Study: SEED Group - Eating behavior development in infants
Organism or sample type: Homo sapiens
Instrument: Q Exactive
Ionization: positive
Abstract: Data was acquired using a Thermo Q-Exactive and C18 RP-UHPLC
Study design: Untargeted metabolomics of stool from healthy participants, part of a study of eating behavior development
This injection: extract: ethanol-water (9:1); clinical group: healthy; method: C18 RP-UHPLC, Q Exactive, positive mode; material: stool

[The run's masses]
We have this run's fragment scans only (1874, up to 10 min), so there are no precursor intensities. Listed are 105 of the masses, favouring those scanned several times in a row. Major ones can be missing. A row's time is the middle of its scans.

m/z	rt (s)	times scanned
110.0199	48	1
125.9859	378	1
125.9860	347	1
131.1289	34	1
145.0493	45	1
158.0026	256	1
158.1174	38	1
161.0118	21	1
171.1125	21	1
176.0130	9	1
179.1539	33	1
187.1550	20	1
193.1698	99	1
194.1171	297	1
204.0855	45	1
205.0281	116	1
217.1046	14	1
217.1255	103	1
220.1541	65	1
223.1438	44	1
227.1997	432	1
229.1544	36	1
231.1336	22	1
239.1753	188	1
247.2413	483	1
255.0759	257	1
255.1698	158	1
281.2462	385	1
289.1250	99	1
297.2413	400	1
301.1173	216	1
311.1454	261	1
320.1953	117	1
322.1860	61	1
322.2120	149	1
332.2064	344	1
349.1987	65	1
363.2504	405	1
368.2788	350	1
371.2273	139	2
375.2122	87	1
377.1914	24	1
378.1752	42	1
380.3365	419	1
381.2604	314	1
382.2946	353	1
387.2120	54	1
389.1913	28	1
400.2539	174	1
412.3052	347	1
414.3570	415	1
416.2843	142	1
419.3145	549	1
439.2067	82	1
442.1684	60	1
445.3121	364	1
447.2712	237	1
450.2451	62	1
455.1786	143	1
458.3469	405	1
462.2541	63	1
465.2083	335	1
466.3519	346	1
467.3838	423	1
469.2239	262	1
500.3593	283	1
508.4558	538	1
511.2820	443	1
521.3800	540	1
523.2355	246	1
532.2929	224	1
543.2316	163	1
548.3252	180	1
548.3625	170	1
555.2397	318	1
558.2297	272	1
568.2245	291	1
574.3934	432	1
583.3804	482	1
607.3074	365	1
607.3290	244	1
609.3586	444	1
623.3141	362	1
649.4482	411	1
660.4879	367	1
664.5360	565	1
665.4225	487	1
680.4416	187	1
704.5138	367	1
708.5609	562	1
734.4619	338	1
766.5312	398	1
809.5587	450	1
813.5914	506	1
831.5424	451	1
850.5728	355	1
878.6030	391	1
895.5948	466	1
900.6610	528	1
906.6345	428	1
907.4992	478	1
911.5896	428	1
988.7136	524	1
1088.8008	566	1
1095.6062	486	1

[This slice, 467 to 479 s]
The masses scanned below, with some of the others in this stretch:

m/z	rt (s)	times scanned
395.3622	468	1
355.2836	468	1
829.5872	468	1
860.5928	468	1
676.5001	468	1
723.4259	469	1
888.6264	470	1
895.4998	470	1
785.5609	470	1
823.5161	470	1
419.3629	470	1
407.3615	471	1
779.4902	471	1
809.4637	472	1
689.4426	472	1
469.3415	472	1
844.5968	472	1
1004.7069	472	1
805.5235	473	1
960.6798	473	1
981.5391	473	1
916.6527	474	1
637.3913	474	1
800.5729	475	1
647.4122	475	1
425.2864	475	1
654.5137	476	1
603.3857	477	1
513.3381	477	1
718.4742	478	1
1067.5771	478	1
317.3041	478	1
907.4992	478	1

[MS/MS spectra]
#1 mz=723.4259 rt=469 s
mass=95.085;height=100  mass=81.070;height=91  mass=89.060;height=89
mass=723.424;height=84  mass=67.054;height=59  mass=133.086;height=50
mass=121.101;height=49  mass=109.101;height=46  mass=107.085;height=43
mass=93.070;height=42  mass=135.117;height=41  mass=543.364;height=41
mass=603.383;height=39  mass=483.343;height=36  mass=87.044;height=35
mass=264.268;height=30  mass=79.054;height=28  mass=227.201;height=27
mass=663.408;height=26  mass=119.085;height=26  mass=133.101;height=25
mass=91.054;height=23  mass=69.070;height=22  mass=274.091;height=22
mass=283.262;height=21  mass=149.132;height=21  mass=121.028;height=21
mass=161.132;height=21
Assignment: Losses from the precursor: C2H4O2 to 663.408, C6H12O6 to 543.364. Small ions: 161.132 C12H17+, 149.132 C11H17+, 135.117 C10H15+, 121.101 C9H13+, 119.085 C9H11+, 109.101 C8H13+, 107.085 C8H11+, 95.085 C7H11+, 93.070 C7H9+, 91.054 C7H7+, 89.060 C4H9O2+, 87.044 C4H7O2+, 81.070 C6H9+, 79.054 C6H7+, 69.070 C5H9+, 67.054 C5H7+. No confident formula. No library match.

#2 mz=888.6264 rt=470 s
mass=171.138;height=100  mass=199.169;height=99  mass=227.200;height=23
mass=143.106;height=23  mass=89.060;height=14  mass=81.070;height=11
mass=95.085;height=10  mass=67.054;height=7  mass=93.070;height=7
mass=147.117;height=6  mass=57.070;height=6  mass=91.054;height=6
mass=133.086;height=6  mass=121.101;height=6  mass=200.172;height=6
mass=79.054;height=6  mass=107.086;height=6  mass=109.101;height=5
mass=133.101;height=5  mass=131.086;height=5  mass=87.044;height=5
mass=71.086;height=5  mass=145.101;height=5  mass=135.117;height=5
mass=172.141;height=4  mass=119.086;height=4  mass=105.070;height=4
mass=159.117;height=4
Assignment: Likely formula C44H86O16 ([M+NH4]+, ion C44H90NO16+).
Annotated peaks: 57.070: C4H9+; 67.054: C5H7+; 71.086: C5H11+; 79.054: C6H7+; 81.070: C6H9+; 87.044: C4H7O2+; 89.060: C4H9O2+; 91.054: C7H7+; 93.070: C7H9+; 95.085: C7H11+; 105.070: C8H9+; 107.086: C8H11+; 109.101: C8H13+; 119.086: C9H11+; 121.101: C9H13+; 131.086: C10H11+; 135.117: C10H15+; 143.106: C8H15O2+; 145.101: C11H13+; 147.117: C11H15+; 171.138: C10H19O2+; 199.169: C12H23O2+; 227.200: C14H27O2+

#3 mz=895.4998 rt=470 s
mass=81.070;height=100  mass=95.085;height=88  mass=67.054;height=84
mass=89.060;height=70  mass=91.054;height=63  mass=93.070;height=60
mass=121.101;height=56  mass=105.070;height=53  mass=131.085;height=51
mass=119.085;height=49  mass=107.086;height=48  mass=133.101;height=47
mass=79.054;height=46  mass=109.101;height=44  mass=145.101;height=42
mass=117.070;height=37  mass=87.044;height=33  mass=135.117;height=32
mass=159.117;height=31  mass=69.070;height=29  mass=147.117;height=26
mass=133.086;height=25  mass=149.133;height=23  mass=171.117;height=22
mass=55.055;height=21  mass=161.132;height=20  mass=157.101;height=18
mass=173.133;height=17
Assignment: Small ions: 173.133 C13H17+, 171.117 C13H15+, 161.132 C12H17+, 159.117 C12H15+, 157.101 C12H13+, 149.133 C11H17+, 147.117 C11H15+, 145.101 C11H13+, 135.117 C10H15+, 131.085 C10H11+, 121.101 C9H13+, 119.085 C9H11+, 117.070 C9H9+, 109.101 C8H13+, 107.086 C8H11+, 105.070 C8H9+, 95.085 C7H11+, 93.070 C7H9+, 91.054 C7H7+, 89.060 C4H9O2+, 87.044 C4H7O2+, 81.070 C6H9+, 79.054 C6H7+, 69.070 C5H9+, 67.054 C5H7+, 55.055 C4H7+. No confident formula. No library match. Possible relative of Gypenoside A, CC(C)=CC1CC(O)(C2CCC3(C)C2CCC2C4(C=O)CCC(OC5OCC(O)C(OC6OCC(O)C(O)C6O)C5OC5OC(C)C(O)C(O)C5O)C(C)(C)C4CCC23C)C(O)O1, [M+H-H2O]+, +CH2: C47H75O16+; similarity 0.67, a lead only.

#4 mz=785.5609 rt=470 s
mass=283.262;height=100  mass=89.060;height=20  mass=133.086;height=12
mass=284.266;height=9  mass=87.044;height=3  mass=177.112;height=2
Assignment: Likely CCCCCCCCCCCCCCCC(=O)OCCOCCOCCOCCOCCOCCOCCOCCOCCOCCOCCOCCO or a close isomer (C40H80O14, [M+H]+).
Annotated peaks: 89.060: C4H9O2+; 283.262: C18H35O2+

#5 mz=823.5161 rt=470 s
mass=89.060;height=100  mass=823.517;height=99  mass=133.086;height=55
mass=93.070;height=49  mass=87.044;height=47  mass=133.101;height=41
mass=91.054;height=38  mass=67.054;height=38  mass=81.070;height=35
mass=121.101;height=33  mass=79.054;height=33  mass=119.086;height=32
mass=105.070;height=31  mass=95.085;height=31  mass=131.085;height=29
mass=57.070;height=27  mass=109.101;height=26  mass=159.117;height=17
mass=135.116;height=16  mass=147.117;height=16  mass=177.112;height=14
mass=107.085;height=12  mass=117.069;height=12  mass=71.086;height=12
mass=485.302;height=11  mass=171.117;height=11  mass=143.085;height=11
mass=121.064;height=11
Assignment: Appears at about the same time as scan 4, and the two masses fit one molecule, C40H80O14, as [M+H]+ there and [M+K]+ here. Tentatively CCCCCCCCCCCCCCCC(=O)OCCOCCOCCOCCOCCOCCOCCOCCOCCOCCOCCOCCO or a related isomer (C40H80O14, [M+K]+). Another ion of the same compound would help confirm this.
Annotated peaks: 57.070: C4H9+; 67.054: C5H7+; 71.086: C5H11+; 79.054: C6H7+; 81.070: C6H9+; 87.044: C4H7O2+; 89.060: C4H9O2+; 91.054: C7H7+; 93.070: C7H9+; 95.085: C7H11+; 105.070: C8H9+; 107.085: C8H11+; 109.101: C8H13+; 117.069: C9H9+; 119.086: C9H11+; 121.064: C8H9O+; 121.101: C9H13+; 131.085: C10H11+; 135.116: C10H15+; 143.085: C11H11+; 147.117: C11H15+; 159.117: C12H15+; 171.117: C13H15+; 177.112: C8H17O4+; 823.517: C40H80KO14+ precursor

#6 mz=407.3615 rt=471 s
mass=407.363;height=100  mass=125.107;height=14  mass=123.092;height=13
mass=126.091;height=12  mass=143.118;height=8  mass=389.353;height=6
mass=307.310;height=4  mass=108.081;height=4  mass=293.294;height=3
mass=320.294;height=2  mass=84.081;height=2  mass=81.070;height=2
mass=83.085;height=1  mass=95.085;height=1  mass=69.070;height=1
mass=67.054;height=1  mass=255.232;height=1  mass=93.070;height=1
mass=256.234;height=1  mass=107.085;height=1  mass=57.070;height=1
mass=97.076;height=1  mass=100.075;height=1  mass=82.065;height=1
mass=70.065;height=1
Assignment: Ion formula probably C25H47N2O2+.
Annotated peaks: 67.054: C5H7+; 69.070: C5H9+; 81.070: C6H9+; 83.085: C6H11+; 84.081: C5H10N+; 93.070: C7H9+; 95.085: C7H11+; 108.081: C7H10N+; 123.092: C7H11N2+; 125.107: C7H13N2+; 126.091: C7H12NO+; 143.118: C7H15N2O+; 255.232: C16H31O2+ loss of C9H16N2; 293.294: C19H37N2+ loss of C6H10O2; 307.310: C20H39N2+ loss of C5H8O2; 320.294: C21H38NO+ loss of C4H9NO; 389.353: C25H45N2O+ loss of H2O; 407.363: C25H47N2O2+ precursor

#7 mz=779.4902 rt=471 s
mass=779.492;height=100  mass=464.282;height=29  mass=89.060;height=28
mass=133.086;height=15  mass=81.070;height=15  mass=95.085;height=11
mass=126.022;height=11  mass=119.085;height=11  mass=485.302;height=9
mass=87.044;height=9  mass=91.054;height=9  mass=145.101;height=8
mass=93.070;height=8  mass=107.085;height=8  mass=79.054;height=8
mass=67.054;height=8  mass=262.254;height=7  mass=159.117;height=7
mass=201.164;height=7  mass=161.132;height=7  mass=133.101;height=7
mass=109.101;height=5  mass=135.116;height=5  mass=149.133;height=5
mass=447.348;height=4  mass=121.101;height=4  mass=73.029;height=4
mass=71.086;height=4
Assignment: Small ions: 161.132 C12H17+, 159.117 C12H15+, 149.133 C11H17+, 145.101 C11H13+, 135.116 C10H15+, 121.101 C9H13+, 119.085 C9H11+, 109.101 C8H13+, 107.085 C8H11+, 95.085 C7H11+, 93.070 C7H9+, 91.054 C7H7+, 89.060 C4H9O2+, 87.044 C4H7O2+, 81.070 C6H9+, 79.054 C6H7+, 73.029 C3H5O2+, 71.086 C5H11+, 67.054 C5H7+. No confident formula. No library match.

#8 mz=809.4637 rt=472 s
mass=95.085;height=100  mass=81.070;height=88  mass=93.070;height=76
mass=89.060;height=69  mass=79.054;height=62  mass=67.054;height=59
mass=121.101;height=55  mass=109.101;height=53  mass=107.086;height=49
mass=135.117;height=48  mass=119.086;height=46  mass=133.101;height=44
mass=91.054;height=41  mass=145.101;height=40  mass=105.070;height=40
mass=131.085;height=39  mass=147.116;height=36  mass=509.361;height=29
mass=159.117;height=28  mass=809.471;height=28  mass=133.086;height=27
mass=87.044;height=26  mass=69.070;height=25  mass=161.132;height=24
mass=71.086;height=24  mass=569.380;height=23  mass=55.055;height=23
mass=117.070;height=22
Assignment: Small ions: 161.132 C12H17+, 159.117 C12H15+, 147.116 C11H15+, 145.101 C11H13+, 135.117 C10H15+, 131.085 C10H11+, 121.101 C9H13+, 119.086 C9H11+, 117.070 C9H9+, 109.101 C8H13+, 107.086 C8H11+, 105.070 C8H9+, 95.085 C7H11+, 93.070 C7H9+, 91.054 C7H7+, 89.060 C4H9O2+, 87.044 C4H7O2+, 81.070 C6H9+, 79.054 C6H7+, 71.086 C5H11+, 69.070 C5H9+, 67.054 C5H7+, 55.055 C4H7+. No confident formula. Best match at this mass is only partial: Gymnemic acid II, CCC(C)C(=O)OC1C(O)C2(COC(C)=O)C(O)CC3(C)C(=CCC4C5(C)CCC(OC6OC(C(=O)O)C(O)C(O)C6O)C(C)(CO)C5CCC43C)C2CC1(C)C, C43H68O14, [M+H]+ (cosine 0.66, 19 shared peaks).

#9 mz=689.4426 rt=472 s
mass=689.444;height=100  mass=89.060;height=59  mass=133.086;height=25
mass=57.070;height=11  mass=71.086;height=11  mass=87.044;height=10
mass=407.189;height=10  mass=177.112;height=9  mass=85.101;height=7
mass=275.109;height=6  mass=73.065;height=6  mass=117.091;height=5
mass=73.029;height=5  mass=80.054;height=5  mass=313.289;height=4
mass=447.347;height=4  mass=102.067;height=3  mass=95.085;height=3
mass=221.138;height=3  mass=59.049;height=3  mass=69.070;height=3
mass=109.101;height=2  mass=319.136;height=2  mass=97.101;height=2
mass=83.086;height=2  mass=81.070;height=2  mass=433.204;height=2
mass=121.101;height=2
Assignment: Likely formula C34H66O12 ([M+Na]+, ion C34H66NaO12+). Another ion of the same compound would help confirm this.
Annotated peaks: 57.070: C4H9+; 59.049: C3H7O+; 69.070: C5H9+; 71.086: C5H11+; 73.029: C3H5O2+; 73.065: C4H9O+; 83.086: C6H11+; 85.101: C6H13+; 87.044: C4H7O2+; 89.060: C4H9O2+; 95.085: C7H11+; 97.101: C7H13+; 109.101: C8H13+; 117.091: C6H13O2+; 177.112: C8H17O4+; 221.138: C10H21O5+; 275.109: C10H20NaO7+; 313.289: C23H37+; 319.136: C12H24NaO8+; 447.347: C26H48NaO4+; 689.444: C34H66NaO12+ precursor

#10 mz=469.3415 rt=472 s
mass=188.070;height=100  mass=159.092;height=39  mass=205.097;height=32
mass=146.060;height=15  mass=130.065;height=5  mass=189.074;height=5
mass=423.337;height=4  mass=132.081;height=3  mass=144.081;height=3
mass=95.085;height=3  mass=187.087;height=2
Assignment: Likely formula C29H44N2O3 ([M+H]+, ion C29H45N2O3+).
Annotated peaks: 130.065: C9H8N+; 146.060: C9H8NO+; 159.092: C10H11N2+; 188.070: C11H10NO2+; 205.097: C11H13N2O2+

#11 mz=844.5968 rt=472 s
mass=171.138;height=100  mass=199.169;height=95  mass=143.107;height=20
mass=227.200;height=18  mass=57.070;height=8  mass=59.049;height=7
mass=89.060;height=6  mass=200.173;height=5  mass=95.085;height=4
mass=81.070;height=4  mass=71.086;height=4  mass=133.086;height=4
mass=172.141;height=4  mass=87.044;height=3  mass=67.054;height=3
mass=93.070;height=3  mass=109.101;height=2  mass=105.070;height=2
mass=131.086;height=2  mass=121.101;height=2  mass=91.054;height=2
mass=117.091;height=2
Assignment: Tentatively CCCCCCCCCC(=O)OCCOCCOCCOCCOCCOCCOCCOCCOCCOCCOCCOCCOC(=O)CCCCCCC or a related isomer (C42H82O15, [M+NH4]+).
Annotated peaks: 57.070: C4H9+; 59.049: C3H7O+; 81.070: C6H9+; 89.060: C4H9O2+; 95.085: C7H11+; 143.107: C8H15O2+; 171.138: C10H19O2+; 199.169: C12H23O2+; 227.200: C14H27O2+
Chance of each structure for C42H82O15 [M+NH4]+: CCCCCCCCCC(=O)OCCOCCOCCOCCOCCOCCOCCOCCOCCOCCOCCOCCOC(=O)CCCCCCC 31%; CCCCCCCCCC(=O)OCCOCCOCCOCCOCCOCCOCCOCCOCCOCCOCCOCCOC(=O)C(CC)CCCC 15%; CCCCCCCCCCCC(=O)OCCOCCOCCOCCOCCOCCOCCOCCOCCOCCOCCOCCOC(=O)CCCCC 6%; something else 48%

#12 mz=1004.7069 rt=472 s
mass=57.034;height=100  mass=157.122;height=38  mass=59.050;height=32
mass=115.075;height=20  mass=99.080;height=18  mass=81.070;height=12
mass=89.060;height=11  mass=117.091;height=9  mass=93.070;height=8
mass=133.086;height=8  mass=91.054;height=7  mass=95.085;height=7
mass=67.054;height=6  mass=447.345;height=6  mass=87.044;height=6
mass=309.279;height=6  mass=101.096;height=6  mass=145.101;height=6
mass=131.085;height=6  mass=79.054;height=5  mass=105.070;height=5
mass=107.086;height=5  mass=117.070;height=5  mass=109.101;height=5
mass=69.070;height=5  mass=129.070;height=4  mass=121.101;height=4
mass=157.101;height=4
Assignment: Ion formula probably C50H102NO18+. Another ion of the same compound would help confirm this.
Annotated peaks: 57.034: C3H5O+; 59.050: C3H7O+; 67.054: C5H7+; 69.070: C5H9+; 79.054: C6H7+; 81.070: C6H9+; 87.044: C4H7O2+; 89.060: C4H9O2+; 91.054: C7H7+; 93.070: C7H9+; 95.085: C7H11+; 99.080: C6H11O+; 101.096: C6H13O+; 105.070: C8H9+; 107.086: C8H11+; 109.101: C8H13+; 115.075: C6H11O2+; 117.070: C9H9+; 117.091: C6H13O2+; 121.101: C9H13+; 129.070: C10H9+; 131.085: C10H11+; 145.101: C11H13+; 157.101: C12H13+; 157.122: C9H17O2+; 309.279: C20H37O2+; 447.345: C28H47O4+

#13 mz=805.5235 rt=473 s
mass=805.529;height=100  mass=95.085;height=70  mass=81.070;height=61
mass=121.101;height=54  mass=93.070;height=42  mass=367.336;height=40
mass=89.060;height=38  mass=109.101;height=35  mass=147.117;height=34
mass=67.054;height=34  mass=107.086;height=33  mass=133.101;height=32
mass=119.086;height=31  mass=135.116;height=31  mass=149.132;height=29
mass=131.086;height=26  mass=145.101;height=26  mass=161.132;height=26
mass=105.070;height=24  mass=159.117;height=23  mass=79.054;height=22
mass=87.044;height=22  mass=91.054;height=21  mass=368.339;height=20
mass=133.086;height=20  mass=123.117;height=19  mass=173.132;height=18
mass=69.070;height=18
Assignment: Likely formula C40H78O14 ([M+Na]+, ion C40H78NaO14+). Another ion of the same compound would help confirm this.
Annotated peaks: 67.054: C5H7+; 69.070: C5H9+; 79.054: C6H7+; 81.070: C6H9+; 87.044: C4H7O2+; 89.060: C4H9O2+; 91.054: C7H7+; 93.070: C7H9+; 95.085: C7H11+; 105.070: C8H9+; 107.086: C8H11+; 109.101: C8H13+; 119.086: C9H11+; 121.101: C9H13+; 123.117: C9H15+; 131.086: C10H11+; 135.116: C10H15+; 145.101: C11H13+; 147.117: C11H15+; 149.132: C11H17+; 159.117: C12H15+; 161.132: C12H17+; 173.132: C13H17+; 367.336: C27H43+; 805.529: C40H78NaO14+ precursor

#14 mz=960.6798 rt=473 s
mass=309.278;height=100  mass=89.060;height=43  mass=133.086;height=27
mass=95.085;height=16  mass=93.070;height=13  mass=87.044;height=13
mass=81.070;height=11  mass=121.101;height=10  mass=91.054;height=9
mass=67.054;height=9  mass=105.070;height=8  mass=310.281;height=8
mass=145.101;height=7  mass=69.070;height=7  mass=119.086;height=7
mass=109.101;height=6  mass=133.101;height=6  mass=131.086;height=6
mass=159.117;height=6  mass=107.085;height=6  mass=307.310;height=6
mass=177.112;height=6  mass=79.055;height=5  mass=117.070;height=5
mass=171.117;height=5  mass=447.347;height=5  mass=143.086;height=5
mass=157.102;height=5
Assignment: Ion formula probably C48H98NO17+. Another ion of the same compound would help confirm this.
Annotated peaks: 67.054: C5H7+; 69.070: C5H9+; 79.055: C6H7+; 81.070: C6H9+; 87.044: C4H7O2+; 89.060: C4H9O2+; 91.054: C7H7+; 93.070: C7H9+; 95.085: C7H11+; 105.070: C8H9+; 107.085: C8H11+; 109.101: C8H13+; 117.070: C9H9+; 119.086: C9H11+; 121.101: C9H13+; 131.086: C10H11+; 143.086: C11H11+; 145.101: C11H13+; 157.102: C12H13+; 159.117: C12H15+; 171.117: C13H15+; 177.112: C8H17O4+; 309.278: C20H37O2+; 447.347: C28H47O4+

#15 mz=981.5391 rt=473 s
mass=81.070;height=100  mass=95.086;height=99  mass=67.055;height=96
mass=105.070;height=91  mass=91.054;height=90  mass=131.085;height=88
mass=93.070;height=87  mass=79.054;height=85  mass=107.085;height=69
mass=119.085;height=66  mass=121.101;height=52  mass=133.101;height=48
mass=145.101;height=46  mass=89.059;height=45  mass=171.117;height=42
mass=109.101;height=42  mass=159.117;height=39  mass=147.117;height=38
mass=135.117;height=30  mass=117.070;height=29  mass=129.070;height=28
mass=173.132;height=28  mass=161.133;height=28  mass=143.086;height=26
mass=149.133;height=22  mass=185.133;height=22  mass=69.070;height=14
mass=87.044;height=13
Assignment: Small ions: 173.132 C13H17+, 171.117 C13H15+, 161.133 C12H17+, 159.117 C12H15+, 149.133 C11H17+, 147.117 C11H15+, 145.101 C11H13+, 143.086 C11H11+, 135.117 C10H15+, 131.085 C10H11+, 129.070 C10H9+, 121.101 C9H13+, 119.085 C9H11+, 117.070 C9H9+, 109.101 C8H13+, 107.085 C8H11+, 105.070 C8H9+, 95.086 C7H11+, 93.070 C7H9+, 91.054 C7H7+, 89.059 C4H9O2+, 87.044 C4H7O2+, 81.070 C6H9+, 79.054 C6H7+, 69.070 C5H9+, 67.055 C5H7+. No confident formula. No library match.

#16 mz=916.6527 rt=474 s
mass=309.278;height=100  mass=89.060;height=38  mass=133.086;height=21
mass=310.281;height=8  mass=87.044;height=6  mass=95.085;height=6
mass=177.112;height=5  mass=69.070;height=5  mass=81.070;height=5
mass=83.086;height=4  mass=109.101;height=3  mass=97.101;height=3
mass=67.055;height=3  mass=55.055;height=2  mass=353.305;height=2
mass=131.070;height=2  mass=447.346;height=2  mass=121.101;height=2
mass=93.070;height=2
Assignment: Likely CCCCCCCCC=CCCCCCCCC(=O)OCCOCCOCCOCCOCCOCCOCCOCCOCCOCCOCCOCCOCCOCCO or a close isomer (C46H90O16, [M+NH4]+).
Annotated peaks: 69.070: C5H9+; 81.070: C6H9+; 83.086: C6H11+; 87.044: C4H7O2+; 89.060: C4H9O2+; 95.085: C7H11+; 177.112: C8H17O4+; 309.278: C20H37O2+

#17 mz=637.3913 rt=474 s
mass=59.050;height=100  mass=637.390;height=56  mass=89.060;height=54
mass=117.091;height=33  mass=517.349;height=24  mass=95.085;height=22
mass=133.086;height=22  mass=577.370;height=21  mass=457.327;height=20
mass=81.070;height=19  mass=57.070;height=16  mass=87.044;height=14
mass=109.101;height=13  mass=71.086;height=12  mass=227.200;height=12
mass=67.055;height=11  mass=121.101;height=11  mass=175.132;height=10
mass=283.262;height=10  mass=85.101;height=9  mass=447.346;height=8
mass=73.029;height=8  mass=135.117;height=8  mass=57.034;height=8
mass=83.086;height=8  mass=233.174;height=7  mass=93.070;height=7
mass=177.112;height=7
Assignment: Ion formula probably C33H58NaO10+.
Annotated peaks: 57.034: C3H5O+; 57.070: C4H9+; 59.050: C3H7O+; 67.055: C5H7+; 71.086: C5H11+; 73.029: C3H5O2+; 81.070: C6H9+; 83.086: C6H11+; 85.101: C6H13+; 87.044: C4H7O2+; 89.060: C4H9O2+; 93.070: C7H9+; 95.085: C7H11+; 109.101: C8H13+; 117.091: C6H13O2+; 121.101: C9H13+; 135.117: C10H15+; 175.132: C9H19O3+; 177.112: C8H17O4+; 227.200: C14H27O2+; 233.174: C12H25O4+; 283.262: C18H35O2+; 457.327: C27H46NaO4+ loss of C6H12O6; 577.370: C31H54NaO8+ loss of C2H4O2; 637.390: C33H58NaO10+ precursor

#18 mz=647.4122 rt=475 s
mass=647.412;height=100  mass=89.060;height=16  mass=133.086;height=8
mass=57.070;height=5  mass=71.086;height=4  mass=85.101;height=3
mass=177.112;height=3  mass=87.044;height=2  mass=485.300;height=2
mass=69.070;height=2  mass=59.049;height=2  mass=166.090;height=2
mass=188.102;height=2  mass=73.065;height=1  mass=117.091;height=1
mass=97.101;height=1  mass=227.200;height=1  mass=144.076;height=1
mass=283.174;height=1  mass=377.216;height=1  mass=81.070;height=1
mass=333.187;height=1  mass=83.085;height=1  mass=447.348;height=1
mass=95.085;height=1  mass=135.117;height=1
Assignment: Small ions: 144.076 C5H10N3O2+, 97.101 C7H13+, 89.060 C4H9O2+, 87.044 C4H7O2+, 85.101 C6H13+, 73.065 C4H9O+, 71.086 C5H11+, 69.070 C5H9+, 59.049 C3H7O+, 57.070 C4H9+. No confident formula. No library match.

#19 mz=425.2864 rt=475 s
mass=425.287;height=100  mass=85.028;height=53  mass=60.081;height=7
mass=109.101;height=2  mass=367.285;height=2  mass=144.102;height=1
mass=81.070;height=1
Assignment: Likely formula C22H42O6 ([M+Na]+, ion C22H42NaO6+). Another ion of the same compound would help confirm this.
Annotated peaks: 85.028: C4H5O2+; 425.287: C22H42NaO6+ precursor

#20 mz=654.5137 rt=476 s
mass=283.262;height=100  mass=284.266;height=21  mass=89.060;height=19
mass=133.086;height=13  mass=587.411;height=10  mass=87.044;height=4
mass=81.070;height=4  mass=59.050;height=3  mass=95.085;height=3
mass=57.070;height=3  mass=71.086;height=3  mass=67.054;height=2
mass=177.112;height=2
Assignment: Likely formula C34H68O10 ([M+NH4]+, ion C34H72NO10+).
Annotated peaks: 87.044: C4H7O2+; 283.262: C18H35O2+

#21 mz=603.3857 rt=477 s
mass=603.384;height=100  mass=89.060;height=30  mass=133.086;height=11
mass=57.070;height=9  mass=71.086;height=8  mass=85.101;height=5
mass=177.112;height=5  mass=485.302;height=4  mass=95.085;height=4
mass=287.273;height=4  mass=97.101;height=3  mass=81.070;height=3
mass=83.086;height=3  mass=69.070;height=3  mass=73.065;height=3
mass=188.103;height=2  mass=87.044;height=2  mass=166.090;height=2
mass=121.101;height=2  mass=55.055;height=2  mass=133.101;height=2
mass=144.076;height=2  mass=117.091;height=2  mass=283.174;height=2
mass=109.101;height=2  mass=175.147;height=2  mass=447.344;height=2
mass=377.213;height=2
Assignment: Small ions: 121.101 C9H13+, 109.101 C8H13+, 97.101 C7H13+, 95.085 C7H11+, 89.060 C4H9O2+, 87.044 C4H7O2+, 85.101 C6H13+, 83.086 C6H11+, 81.070 C6H9+, 73.065 C4H9O+, 71.086 C5H11+, 69.070 C5H9+, 57.070 C4H9+, 55.055 C4H7+. Ranked ion formulas (unconfirmed): C35H55O8+, score 0.39; C33H56NaO8+, score 0.19; C30H55N2O10+, score 0.08. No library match.

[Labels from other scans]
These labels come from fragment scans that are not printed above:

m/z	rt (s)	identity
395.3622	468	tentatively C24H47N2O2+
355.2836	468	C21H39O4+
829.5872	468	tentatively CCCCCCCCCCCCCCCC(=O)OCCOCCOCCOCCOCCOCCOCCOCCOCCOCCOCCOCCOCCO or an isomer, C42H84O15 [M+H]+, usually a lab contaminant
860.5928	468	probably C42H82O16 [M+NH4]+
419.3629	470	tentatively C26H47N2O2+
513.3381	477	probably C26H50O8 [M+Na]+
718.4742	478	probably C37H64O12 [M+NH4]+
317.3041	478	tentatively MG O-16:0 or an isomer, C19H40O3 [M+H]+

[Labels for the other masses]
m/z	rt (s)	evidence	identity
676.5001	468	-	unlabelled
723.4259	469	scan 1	unlabelled
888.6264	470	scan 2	probably C44H86O16 [M+NH4]+
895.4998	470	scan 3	unlabelled
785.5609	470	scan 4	likely CCCCCCCCCCCCCCCC(=O)OCCOCCOCCOCCOCCOCCOCCOCCOCCOCCOCCOCCO or an isomer, C40H80O14 [M+H]+, usually a lab contaminant
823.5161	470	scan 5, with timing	probably [M+K]+ of the molecule that gives 785.5609 (C40H80O14), usually a lab contaminant
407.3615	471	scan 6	tentatively C25H47N2O2+
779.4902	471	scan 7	unlabelled
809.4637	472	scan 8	unlabelled
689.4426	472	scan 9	probably C34H66O12 [M+Na]+
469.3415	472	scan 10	probably C29H44N2O3 [M+H]+
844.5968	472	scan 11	tentatively CCCCCCCCCC(=O)OCCOCCOCCOCCOCCOCCOCCOCCOCCOCCOCCOCCOC(=O)CCCCCCC or an isomer, C42H82O15 [M+NH4]+, usually a lab contaminant
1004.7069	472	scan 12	tentatively C50H102NO18+
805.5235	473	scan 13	probably C40H78O14 [M+Na]+
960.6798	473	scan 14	tentatively C48H98NO17+
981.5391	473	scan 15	unlabelled
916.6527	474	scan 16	likely CCCCCCCCC=CCCCCCCCC(=O)OCCOCCOCCOCCOCCOCCOCCOCCOCCOCCOCCOCCOCCOCCO or an isomer, C46H90O16 [M+NH4]+, usually a lab contaminant
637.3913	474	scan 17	tentatively C33H58NaO10+
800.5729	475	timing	probably [M+NH4]+ of the molecule that gives 805.5235 (C40H78O14)
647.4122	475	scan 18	unlabelled
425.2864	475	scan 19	probably C22H42O6 [M+Na]+
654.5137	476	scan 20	probably C34H68O10 [M+NH4]+
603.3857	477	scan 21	unlabelled
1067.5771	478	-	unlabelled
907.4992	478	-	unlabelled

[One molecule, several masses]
- At 470 s, 2 masses probably come from one molecule, likely CCCCCCCCCCCCCCCC(=O)OCCOCCOCCOCCOCCOCCOCCOCCOCCOCCOCCOCCO or an isomer (C40H80O14), usually a lab contaminant: 785.5609 [M+H]+ and 823.5161 [M+K]+.
- At 473 s, 2 masses probably come from one molecule, C40H78O14: 805.5235 [M+Na]+ and 800.5729 [M+NH4]+.